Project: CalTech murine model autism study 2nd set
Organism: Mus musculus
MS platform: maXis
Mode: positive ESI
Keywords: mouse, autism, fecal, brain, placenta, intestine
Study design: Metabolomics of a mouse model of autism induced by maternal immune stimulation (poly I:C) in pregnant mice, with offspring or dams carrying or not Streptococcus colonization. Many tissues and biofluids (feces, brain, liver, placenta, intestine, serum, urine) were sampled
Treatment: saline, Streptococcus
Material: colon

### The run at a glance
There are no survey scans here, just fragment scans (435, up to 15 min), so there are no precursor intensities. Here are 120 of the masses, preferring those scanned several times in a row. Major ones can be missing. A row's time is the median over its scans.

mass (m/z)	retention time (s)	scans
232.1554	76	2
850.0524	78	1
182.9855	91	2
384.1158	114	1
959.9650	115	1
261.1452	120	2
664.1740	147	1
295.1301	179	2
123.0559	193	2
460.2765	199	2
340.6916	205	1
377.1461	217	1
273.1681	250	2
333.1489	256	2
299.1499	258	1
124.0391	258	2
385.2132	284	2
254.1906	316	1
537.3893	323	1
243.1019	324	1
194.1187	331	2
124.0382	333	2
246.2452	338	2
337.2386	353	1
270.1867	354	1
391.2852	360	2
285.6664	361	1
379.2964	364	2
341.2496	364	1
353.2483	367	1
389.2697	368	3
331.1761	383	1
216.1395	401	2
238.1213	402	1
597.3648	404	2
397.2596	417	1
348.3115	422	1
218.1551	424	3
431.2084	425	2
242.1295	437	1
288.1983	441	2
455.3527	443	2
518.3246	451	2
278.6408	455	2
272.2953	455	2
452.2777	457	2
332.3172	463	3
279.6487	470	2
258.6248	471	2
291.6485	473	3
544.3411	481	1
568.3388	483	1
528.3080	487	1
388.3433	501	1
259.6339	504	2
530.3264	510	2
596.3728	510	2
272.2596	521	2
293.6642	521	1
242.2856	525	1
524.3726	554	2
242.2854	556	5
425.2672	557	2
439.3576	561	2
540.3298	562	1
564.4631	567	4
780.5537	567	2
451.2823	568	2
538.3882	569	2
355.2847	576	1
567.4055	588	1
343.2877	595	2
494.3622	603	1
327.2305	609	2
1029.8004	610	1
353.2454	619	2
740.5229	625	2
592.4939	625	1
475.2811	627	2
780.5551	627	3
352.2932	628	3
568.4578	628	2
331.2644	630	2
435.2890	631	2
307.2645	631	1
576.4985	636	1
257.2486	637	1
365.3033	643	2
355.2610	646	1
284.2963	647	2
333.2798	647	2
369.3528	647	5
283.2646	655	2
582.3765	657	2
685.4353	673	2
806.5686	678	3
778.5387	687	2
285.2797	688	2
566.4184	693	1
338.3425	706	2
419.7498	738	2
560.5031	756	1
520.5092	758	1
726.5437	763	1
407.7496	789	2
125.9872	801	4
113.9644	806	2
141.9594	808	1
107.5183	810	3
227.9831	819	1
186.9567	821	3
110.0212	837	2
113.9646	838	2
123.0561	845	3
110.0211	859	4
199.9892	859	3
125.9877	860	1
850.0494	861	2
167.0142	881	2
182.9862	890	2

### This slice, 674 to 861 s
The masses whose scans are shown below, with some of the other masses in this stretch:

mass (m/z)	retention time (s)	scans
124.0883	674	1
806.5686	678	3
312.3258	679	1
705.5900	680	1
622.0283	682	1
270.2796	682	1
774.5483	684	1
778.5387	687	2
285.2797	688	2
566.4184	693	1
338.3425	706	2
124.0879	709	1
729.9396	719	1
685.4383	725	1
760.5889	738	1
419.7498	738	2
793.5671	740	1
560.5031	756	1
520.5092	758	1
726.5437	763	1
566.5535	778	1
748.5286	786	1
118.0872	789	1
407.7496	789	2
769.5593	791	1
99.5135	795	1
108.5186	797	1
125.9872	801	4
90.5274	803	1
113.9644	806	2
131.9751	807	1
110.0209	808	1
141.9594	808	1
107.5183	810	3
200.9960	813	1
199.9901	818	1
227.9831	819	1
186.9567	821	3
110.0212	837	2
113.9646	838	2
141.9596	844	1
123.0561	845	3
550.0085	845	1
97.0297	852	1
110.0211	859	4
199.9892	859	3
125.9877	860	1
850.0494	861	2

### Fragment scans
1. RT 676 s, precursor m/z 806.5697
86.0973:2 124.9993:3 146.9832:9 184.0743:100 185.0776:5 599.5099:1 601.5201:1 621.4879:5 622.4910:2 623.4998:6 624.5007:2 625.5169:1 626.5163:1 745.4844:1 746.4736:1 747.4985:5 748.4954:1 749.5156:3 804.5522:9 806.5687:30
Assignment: Peaks explained: 747.4985 C43H72O8P+, 184.0743 C5H15NO4P+. Ion C46H81NO8P+, likely [M+H]+ of C46H80NO8P; structure open. Class: Glycerophospholipids.

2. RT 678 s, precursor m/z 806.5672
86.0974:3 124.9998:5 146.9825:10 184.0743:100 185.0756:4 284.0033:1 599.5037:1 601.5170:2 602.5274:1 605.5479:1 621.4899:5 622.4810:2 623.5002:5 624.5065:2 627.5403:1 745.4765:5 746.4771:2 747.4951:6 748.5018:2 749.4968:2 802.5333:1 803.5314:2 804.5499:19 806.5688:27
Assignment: Peaks explained: 747.4951 C43H72O8P+, 184.0743 C5H15NO4P+, 124.9998 C2H6O4P+. Ion C46H81NO8P+, likely [M+H]+ of C46H80NO8P; structure open. Class: Glycerophospholipids.

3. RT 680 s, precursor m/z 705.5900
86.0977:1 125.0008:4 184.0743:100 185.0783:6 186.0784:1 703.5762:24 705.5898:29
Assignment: Peaks explained: 184.0743 C5H15NO4P+, 125.0008 C2H6O4P+. sphingomyelin; SM 34:0;O2; C39H81N2O6P; [M+H]+.

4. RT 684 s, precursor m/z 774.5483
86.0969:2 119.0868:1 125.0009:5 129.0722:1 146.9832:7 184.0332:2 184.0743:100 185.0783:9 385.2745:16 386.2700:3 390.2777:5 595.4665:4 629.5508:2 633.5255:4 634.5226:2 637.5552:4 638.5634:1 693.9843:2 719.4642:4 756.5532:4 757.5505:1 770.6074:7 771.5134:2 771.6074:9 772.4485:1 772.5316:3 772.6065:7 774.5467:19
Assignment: Ion formula probably C45H77NO7P+. This scan alone may not settle the call.

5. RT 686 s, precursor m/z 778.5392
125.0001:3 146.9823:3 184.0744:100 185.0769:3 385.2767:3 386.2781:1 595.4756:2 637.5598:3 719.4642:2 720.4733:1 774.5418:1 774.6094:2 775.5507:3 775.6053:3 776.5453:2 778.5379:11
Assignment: Ion C44H77NO8P+, likely [M+H]+ of C44H76NO8P; structure open. Class: Glycerophospholipids.

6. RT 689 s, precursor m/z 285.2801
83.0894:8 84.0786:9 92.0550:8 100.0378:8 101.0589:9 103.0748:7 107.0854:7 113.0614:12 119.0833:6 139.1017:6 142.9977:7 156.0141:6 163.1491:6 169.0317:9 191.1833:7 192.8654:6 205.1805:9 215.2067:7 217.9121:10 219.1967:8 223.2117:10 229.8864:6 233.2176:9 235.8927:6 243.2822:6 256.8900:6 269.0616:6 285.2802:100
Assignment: Ion formula probably C18H37O2+. This scan alone may not settle the call.

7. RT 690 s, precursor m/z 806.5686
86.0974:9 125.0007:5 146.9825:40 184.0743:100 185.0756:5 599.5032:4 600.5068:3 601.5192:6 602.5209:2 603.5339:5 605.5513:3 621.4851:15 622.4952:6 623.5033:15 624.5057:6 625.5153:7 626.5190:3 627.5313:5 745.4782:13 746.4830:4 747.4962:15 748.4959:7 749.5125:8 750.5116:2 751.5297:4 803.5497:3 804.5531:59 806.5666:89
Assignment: Losses from the precursor: C3H9N to 747.4962. By mass alone: 86.0974 C5H12N+. No formula scored well. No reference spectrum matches.

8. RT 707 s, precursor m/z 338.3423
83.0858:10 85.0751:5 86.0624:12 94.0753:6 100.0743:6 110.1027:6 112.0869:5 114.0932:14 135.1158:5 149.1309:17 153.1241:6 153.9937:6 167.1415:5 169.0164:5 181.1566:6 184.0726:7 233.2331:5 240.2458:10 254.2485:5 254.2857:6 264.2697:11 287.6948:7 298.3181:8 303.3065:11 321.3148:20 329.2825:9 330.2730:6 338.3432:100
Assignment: Losses from the precursor: H2O + NH3 to 303.3065. By mass alone: 114.0932 C6H12NO+, 83.0858 C6H11+. No formula scored well. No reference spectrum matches.

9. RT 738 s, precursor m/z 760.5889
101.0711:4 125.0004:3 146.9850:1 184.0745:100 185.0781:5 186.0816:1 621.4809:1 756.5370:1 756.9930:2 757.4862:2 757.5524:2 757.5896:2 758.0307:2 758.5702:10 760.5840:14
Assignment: Lipid: PC 34:1 (C42H82NO8P, [M+H]+).

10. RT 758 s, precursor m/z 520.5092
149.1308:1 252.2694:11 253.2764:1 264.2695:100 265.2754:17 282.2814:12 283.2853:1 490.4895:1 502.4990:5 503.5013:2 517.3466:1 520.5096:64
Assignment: Peaks explained: 282.2814 C18H36NO+, 264.2695 C18H34N+. [M+H-H2O]+ of Cer 18:1;O2/16:0, C34H67NO3 (rule-based lipid annotation).

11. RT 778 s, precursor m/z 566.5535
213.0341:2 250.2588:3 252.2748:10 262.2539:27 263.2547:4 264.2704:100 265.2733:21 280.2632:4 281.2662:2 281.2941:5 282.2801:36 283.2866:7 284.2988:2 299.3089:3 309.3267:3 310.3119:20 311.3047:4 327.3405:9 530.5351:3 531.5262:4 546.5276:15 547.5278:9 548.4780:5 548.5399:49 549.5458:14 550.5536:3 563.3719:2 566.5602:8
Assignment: Peaks explained: 548.5399 C36H70NO2+, 264.2704 C18H34N+. [M+H]+ of Cer 18:1;O2/18:0, C36H71NO3 (rule-based lipid annotation).

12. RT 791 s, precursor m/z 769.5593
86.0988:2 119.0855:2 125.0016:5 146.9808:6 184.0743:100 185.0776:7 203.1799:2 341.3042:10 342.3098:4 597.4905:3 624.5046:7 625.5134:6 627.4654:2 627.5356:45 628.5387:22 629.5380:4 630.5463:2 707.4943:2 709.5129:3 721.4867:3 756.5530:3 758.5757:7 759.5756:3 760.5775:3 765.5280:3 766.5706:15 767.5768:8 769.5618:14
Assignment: Ion formula probably C43H79NO8P+. The selected precursor is its M+1 isotope peak.

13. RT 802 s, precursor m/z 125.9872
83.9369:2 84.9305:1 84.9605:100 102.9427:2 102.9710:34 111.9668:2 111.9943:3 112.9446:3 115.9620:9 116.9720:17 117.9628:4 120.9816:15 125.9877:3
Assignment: Reads as inorganic or metal-containing ion.

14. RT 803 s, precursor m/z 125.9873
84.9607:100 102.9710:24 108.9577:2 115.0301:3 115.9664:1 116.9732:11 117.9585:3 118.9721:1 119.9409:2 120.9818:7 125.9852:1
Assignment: Reads as inorganic or metal-containing ion.

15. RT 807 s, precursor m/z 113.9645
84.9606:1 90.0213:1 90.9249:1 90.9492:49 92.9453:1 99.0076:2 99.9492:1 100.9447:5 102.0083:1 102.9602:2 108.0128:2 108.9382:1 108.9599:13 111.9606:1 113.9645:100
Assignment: Likely iron adduct ion: FeC2H4NO+.

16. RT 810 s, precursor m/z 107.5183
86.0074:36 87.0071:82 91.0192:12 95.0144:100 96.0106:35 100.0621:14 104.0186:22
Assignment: No formula scored well. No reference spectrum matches.

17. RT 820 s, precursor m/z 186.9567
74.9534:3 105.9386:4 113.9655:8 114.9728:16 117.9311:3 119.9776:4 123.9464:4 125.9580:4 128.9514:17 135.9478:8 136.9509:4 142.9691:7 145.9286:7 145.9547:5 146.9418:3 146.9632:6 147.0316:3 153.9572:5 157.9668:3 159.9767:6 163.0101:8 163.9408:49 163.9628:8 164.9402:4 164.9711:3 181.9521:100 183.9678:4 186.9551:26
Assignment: Reads as inorganic or metal-containing ion.

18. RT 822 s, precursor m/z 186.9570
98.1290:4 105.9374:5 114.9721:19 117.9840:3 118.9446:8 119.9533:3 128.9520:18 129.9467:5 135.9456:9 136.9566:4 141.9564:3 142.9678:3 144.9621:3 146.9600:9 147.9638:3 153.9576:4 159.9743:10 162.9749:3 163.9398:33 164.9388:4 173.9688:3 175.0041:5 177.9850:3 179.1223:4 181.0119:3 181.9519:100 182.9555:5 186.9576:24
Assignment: Reads as inorganic or metal-containing ion.

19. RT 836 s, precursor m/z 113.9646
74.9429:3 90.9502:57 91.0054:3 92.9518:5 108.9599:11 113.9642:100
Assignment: Likely iron adduct ion: FeC2H4NO+.

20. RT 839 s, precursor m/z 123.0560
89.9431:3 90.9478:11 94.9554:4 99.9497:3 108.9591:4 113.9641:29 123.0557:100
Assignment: Reads as inorganic or metal-containing ion.

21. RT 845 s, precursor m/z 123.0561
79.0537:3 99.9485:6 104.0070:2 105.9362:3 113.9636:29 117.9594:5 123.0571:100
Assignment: Ion formula probably C6H7N2O+. This scan alone may not settle the call.

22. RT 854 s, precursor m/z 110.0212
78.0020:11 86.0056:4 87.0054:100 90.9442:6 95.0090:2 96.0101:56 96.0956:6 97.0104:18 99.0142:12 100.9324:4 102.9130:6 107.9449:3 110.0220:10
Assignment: Reads as inorganic or metal-containing ion. This scan alone may not settle the call.

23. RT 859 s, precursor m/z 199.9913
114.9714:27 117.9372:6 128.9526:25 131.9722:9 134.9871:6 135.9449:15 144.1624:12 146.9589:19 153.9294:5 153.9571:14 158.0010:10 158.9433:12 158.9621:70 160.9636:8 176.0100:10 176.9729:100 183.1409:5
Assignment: Reads as inorganic or metal-containing ion.

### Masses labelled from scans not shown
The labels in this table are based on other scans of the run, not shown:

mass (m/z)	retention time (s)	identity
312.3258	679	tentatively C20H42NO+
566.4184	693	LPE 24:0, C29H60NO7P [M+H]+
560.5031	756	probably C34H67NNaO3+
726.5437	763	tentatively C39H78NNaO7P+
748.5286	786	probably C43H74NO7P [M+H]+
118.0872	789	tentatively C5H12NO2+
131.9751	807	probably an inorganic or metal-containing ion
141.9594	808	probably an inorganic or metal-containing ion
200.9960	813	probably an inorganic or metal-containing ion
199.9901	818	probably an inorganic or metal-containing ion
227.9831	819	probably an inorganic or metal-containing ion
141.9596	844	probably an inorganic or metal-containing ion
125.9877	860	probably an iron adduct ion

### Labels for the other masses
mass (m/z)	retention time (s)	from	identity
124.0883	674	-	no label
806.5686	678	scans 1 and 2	probably C46H80NO8P [M+H]+
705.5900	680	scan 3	SM 34:0;O2, C39H81N2O6P [M+H]+
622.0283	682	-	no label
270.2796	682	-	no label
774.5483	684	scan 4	tentatively C45H77NO7P+
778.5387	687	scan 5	probably C44H76NO8P [M+H]+
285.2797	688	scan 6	tentatively C18H37O2+
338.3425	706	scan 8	no label
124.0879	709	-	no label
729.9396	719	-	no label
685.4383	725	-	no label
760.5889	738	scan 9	PC 34:1, C42H82NO8P [M+H]+
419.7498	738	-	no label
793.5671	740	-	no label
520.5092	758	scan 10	Cer 18:1;O2/16:0, C34H67NO3 [M+H-H2O]+
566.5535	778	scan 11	Cer 18:1;O2/18:0, C36H71NO3 [M+H]+
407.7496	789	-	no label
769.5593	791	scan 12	perhaps an isotope peak of C43H79NO8P+
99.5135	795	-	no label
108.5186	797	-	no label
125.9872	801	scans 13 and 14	probably an inorganic or metal-containing ion
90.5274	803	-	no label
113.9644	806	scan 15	probably an iron adduct ion
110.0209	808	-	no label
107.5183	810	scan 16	no label
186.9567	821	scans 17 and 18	probably an inorganic or metal-containing ion
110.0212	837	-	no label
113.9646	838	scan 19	probably an iron adduct ion
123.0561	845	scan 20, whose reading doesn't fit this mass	no label
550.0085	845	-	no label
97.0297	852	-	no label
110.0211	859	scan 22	probably an inorganic or metal-containing ion
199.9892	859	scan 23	probably an inorganic or metal-containing ion
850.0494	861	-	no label